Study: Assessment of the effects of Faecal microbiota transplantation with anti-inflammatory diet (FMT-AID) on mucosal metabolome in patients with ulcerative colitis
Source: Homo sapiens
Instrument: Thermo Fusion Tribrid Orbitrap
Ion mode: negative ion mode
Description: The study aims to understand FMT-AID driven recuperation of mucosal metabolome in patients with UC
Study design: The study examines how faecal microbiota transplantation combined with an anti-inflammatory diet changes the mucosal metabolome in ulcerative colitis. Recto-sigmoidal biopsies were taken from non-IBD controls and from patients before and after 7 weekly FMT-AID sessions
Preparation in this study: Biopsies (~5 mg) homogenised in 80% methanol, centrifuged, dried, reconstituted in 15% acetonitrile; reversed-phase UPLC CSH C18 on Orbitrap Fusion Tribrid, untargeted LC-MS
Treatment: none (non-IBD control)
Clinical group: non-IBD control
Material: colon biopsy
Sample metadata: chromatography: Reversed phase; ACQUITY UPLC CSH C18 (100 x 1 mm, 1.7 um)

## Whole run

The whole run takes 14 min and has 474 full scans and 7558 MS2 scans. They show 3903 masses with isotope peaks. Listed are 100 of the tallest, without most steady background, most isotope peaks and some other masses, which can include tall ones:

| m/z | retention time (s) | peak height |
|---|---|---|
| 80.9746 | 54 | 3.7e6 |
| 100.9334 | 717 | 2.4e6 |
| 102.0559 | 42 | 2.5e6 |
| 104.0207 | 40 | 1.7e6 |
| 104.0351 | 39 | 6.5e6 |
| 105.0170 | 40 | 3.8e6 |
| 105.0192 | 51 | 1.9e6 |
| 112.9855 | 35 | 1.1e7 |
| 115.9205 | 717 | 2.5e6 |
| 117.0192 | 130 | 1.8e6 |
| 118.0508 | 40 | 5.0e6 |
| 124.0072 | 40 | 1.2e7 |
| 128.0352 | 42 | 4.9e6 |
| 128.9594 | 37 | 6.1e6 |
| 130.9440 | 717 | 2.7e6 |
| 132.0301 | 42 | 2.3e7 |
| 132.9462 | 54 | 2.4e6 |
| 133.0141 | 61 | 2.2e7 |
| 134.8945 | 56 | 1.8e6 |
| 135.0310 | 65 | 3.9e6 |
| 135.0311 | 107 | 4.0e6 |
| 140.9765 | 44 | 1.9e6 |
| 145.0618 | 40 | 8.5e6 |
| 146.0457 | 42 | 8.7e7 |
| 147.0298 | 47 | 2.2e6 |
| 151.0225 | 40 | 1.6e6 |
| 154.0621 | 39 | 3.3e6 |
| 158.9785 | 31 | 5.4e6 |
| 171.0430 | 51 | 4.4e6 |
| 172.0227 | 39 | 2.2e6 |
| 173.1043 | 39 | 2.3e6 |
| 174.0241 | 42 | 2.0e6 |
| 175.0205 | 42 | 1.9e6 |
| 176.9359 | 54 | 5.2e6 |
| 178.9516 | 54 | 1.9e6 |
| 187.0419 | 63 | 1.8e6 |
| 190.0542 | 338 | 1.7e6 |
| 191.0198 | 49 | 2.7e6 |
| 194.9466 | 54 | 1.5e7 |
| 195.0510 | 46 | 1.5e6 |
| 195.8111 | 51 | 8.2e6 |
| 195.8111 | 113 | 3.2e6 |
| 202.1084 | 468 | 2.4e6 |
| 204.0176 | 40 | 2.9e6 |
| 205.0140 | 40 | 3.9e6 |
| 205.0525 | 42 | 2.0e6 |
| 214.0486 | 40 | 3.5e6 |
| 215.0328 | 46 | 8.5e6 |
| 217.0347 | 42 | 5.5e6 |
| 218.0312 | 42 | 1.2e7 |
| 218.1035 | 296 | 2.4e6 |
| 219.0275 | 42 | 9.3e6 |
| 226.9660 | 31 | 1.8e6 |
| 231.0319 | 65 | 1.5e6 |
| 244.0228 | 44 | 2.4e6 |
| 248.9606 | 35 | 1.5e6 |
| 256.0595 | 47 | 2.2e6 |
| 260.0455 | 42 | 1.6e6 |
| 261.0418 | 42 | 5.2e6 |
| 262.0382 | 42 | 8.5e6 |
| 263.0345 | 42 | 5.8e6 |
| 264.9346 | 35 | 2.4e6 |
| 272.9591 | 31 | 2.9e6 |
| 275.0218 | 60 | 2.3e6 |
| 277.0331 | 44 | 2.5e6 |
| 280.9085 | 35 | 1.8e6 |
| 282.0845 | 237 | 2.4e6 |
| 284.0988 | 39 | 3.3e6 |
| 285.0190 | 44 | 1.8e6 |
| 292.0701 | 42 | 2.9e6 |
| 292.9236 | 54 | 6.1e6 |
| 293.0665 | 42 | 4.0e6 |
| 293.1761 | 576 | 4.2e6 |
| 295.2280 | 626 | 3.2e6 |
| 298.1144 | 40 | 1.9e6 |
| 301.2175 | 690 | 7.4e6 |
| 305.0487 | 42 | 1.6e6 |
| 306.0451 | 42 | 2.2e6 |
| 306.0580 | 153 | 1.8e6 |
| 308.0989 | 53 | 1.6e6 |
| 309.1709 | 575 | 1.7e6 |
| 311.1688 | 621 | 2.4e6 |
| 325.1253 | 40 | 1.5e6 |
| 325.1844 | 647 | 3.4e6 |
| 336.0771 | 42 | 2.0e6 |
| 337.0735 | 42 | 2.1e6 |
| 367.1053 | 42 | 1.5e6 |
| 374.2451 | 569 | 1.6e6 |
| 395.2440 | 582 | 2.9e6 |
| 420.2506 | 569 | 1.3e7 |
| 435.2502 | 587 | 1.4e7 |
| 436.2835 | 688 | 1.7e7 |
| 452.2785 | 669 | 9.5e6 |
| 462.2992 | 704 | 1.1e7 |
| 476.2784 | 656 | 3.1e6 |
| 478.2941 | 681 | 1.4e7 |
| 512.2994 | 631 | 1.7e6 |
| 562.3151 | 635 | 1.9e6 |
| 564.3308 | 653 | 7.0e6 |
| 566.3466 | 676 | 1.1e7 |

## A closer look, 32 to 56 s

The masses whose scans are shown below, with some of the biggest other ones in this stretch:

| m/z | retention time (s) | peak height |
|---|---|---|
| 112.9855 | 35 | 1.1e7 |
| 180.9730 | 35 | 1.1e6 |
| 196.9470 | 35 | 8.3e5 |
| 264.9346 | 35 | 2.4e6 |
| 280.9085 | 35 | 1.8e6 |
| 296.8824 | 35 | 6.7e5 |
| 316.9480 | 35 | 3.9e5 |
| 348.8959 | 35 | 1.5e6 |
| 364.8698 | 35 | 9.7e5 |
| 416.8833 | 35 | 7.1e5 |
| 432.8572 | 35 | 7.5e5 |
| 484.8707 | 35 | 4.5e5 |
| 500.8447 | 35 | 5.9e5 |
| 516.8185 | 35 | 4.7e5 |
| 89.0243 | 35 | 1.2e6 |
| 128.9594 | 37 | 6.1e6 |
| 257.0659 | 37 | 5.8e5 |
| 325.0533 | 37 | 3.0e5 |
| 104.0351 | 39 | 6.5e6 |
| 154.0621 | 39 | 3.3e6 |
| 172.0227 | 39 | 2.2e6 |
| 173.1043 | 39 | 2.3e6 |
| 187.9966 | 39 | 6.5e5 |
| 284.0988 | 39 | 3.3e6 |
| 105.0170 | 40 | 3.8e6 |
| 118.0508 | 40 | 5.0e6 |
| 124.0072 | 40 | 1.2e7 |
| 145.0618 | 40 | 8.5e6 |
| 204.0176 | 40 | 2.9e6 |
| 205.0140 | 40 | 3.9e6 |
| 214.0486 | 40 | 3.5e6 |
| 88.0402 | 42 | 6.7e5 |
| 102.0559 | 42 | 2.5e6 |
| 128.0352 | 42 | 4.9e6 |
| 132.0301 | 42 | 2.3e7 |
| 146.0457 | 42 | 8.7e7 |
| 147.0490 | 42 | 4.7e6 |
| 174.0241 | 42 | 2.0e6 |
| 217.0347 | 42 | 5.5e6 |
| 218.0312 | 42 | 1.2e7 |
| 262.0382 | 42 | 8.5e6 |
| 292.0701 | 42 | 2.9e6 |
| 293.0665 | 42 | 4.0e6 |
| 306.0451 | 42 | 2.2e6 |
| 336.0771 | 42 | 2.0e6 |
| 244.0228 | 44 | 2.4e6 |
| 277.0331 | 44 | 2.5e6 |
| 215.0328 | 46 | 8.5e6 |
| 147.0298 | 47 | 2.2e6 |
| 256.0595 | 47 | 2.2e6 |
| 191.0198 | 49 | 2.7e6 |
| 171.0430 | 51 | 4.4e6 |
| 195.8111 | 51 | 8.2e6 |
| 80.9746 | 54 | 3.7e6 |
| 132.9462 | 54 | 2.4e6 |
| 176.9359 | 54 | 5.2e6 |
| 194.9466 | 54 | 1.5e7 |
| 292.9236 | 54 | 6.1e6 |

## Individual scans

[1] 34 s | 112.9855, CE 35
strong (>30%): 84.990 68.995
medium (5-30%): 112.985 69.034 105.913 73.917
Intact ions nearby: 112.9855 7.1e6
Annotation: [M-H]- of C2HF3O2, probably Trifluoroacetic acid, O=C(O)C(F)(F)F. (p = 0.75).
Possible structures for C2HF3O2 [M-H]- (probability):
  Trifluoroacetic acid, O=C(O)C(F)(F)F 0.75
  none of these 0.25

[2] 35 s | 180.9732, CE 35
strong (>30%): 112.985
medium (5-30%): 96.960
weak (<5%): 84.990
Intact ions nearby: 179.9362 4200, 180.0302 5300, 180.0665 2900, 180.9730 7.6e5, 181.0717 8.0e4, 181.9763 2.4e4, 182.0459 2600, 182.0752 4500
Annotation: Comes out with scan 1, and together they fit one molecule, C2HF3O2, as [M-H]- there and [M-H+HCOONa]- here. [M-H+HCOONa]- of C2HF3O2, probably Trifluoroacetic acid, O=C(O)C(F)(F)F. (p = 0.77) Likely class: Carboxylic acids and derivatives. Another ion of the same compound would help confirm this.

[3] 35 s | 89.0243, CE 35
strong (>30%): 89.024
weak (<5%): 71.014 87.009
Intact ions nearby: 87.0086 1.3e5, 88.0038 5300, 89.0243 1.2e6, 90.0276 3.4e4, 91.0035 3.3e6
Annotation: [M-H]- of C3H6O3, probably Lactic acid, CC(O)C(=O)O. This scan alone may not settle the call. (p = 0.78).
Possible structures for C3H6O3 [M-H]- (probability):
  Lactic acid, CC(O)C(=O)O 0.78
  Dihydroxyacetone, O=C(CO)CO 0.05
  none of these 0.17

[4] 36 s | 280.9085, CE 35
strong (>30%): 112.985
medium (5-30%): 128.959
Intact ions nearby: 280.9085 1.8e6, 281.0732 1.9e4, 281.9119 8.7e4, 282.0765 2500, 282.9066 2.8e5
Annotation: Likely salt cluster ion: C4H4O8NaK2-. (p = 0.94)

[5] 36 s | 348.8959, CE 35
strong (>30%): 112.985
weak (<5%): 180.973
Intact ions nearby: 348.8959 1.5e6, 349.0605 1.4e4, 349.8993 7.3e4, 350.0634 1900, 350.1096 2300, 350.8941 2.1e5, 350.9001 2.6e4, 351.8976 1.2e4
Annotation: Likely salt cluster ion: C5H3O8F3NaK2-. (p = 0.91)

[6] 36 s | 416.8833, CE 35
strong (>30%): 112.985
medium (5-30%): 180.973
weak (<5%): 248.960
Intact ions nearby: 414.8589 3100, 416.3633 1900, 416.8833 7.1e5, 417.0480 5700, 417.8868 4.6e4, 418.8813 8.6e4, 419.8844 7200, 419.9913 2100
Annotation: Likely salt cluster ion: C6H6O12Na3K2-. (p = 0.88)

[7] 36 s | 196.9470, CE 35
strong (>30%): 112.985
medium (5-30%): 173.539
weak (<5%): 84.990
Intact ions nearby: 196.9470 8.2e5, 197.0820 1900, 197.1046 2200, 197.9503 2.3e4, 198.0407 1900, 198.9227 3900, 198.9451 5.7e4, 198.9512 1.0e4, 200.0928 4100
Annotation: Likely salt cluster ion: C3H3O6NaK-. (p = 0.97)

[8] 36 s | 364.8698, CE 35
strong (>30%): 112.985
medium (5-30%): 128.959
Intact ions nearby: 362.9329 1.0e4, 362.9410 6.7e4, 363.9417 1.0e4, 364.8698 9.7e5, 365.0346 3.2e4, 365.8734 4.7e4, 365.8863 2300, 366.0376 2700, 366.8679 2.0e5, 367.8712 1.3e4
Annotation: Likely inorganic or metal-containing ion. This scan alone may not settle the call. (p = 0.78)

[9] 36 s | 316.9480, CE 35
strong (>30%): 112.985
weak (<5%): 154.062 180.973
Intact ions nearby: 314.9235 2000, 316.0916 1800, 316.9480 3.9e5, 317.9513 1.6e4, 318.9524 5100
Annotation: Likely inorganic or metal-containing ion. (p = 0.65)

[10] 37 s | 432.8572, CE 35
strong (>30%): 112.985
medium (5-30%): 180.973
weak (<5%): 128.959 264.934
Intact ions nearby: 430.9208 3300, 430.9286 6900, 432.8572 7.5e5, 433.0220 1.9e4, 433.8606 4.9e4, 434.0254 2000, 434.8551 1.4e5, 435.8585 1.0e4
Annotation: Likely inorganic or metal-containing ion. (p = 0.80)

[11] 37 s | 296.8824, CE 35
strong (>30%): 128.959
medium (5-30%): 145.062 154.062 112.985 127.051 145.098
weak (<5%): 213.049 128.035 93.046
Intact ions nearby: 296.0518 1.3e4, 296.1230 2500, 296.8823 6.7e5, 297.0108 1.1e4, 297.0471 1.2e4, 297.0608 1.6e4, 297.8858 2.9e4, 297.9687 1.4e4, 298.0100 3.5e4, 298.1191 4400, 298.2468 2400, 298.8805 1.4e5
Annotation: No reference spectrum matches. No formula scored well.

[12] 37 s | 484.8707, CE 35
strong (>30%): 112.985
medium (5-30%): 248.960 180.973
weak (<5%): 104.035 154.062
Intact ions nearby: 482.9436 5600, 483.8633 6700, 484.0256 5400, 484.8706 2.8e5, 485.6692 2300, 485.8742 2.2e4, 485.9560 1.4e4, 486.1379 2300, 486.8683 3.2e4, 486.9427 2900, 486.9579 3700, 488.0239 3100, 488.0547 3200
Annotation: Likely salt cluster ion: C7H7O14Na4K2-. (p = 0.78)

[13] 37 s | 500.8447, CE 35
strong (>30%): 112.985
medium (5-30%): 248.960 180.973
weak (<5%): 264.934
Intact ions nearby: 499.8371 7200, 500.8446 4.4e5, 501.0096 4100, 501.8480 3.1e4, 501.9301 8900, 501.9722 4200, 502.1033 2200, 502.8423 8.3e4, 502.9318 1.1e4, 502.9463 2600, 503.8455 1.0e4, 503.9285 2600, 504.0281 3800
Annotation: Likely inorganic or metal-containing ion. (p = 0.80)

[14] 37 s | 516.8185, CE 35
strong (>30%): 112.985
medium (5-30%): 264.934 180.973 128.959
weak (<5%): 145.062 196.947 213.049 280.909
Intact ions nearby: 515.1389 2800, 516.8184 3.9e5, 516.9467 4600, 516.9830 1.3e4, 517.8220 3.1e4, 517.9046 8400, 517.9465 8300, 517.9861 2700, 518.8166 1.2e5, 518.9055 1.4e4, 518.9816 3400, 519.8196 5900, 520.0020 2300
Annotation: Likely inorganic or metal-containing ion. (p = 0.80)

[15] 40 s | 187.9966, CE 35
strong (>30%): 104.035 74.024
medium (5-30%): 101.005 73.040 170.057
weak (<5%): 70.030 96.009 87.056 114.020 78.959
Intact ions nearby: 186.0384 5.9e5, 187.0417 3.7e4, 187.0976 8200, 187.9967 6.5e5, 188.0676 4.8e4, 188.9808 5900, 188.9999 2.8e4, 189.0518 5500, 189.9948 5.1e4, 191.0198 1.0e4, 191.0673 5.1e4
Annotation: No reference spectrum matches. No formula scored well.

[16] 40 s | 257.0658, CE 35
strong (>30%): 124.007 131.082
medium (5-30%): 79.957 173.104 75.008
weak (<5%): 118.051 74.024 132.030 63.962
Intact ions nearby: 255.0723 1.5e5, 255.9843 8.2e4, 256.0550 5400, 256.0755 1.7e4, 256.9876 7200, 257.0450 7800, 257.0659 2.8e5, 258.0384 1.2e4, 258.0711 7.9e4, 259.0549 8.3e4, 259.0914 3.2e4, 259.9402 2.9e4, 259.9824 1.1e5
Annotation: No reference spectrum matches. No formula scored well.

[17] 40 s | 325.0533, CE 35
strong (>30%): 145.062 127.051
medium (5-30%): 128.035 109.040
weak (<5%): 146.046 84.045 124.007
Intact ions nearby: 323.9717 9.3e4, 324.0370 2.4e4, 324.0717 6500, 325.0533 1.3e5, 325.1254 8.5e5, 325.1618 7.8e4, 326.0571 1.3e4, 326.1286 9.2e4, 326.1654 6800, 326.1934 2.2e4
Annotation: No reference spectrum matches. Candidate ion formulas, none certain: C10H17N2O6S2-, score 0.89. The first would be C10H18N2O6S2 as [M-H]-. The spectrum may be mixed.

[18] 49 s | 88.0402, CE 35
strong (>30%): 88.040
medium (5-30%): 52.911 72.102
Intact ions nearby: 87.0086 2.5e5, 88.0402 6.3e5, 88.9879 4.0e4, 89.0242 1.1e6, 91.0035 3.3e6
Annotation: Composition C3H6NO2-; not identified further. May be an in-source fragment.

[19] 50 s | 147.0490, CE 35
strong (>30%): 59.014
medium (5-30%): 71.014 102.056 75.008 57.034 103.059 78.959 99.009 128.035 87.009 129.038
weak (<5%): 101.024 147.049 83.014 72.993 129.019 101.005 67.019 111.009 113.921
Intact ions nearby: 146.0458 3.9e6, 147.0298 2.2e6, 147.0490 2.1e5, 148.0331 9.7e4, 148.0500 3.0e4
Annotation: [M-H]- of C5H9NO4, probably glutamic acid, NC(CCC(=O)O)C(=O)O. What was isolated is the M+1 isotope of that ion. (p = 0.84) The spectrum may be mixed.

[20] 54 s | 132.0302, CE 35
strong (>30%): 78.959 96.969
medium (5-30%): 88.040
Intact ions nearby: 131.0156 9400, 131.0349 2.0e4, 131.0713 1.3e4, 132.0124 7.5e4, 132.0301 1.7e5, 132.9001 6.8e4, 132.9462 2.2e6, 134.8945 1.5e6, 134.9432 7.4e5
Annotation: Tentative composition C4H6NO4-. Some main peaks are unassigned, so the spectrum may be mixed.

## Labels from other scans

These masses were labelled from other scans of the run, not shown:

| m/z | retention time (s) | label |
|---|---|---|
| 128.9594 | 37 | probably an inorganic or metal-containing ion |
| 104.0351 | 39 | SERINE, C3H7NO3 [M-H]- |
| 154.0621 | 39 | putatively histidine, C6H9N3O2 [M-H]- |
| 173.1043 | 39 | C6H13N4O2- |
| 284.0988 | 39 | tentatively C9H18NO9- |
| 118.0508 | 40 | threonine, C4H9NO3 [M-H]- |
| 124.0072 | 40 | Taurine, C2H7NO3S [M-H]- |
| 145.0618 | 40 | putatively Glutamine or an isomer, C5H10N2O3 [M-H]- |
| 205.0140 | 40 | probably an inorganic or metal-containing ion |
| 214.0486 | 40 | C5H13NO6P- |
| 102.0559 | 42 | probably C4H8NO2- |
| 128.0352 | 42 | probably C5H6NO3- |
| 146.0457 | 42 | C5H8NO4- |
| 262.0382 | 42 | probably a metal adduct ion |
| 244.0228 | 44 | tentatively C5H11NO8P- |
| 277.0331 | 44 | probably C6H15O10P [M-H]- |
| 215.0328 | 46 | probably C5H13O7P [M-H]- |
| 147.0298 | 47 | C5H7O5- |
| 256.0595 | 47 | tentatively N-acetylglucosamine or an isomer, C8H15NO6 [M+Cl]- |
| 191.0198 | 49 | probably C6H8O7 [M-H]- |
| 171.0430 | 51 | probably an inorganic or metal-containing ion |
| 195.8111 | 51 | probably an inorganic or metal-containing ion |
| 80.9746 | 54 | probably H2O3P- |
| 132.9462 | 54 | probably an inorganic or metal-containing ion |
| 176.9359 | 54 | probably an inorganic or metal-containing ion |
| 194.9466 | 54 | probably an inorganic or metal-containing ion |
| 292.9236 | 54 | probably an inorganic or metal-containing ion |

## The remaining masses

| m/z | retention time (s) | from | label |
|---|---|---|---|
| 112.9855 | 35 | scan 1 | likely Trifluoroacetic acid, C2HF3O2 [M-H]-, usually a lab contaminant |
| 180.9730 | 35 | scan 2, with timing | probably [M-H+HCOONa]- of the molecule that gives 112.9855 (likely Trifluoroacetic acid), usually a lab contaminant |
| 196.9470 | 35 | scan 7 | probably a salt cluster ion |
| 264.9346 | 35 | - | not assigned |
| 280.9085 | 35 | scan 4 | probably a salt cluster ion |
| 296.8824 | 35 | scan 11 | not assigned |
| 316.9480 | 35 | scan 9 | probably an inorganic or metal-containing ion |
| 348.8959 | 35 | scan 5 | probably a salt cluster ion |
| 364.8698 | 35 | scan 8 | probably an inorganic or metal-containing ion |
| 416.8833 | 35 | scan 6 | probably a salt cluster ion |
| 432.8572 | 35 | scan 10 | probably an inorganic or metal-containing ion |
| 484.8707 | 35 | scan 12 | probably a salt cluster ion |
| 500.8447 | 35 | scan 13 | probably an inorganic or metal-containing ion |
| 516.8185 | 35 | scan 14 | probably an inorganic or metal-containing ion |
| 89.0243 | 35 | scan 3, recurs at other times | likely Lactic acid, C3H6O3 [M-H]- (perhaps background, or a peak's tail) |
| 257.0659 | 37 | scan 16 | not assigned |
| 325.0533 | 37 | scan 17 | not assigned |
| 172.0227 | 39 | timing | probably [M-H+HCOONa]- of the molecule that gives 104.0351 (SERINE) |
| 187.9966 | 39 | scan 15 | not assigned |
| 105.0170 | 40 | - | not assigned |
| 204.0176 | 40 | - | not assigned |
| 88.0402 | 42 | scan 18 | probably C3H6NO2- |
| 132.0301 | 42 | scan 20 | tentatively C4H6NO4- (the spectrum may be mixed) |
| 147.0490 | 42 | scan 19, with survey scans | probably an isotope peak of 146.0457 |
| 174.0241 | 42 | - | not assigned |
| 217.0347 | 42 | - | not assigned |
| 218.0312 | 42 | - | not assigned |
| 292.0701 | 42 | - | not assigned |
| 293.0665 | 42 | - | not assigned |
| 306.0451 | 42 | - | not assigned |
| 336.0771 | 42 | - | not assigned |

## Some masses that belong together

- At 35 s, 2 masses probably come from one molecule, likely Trifluoroacetic acid (C2HF3O2), usually a lab contaminant: 112.9855 [M-H]- and 180.9730 [M-H+HCOONa]-.
- At 39 s, 2 masses probably come from one molecule, SERINE (C3H7NO3): 104.0351 [M-H]- and 172.0227 [M-H+HCOONa]-.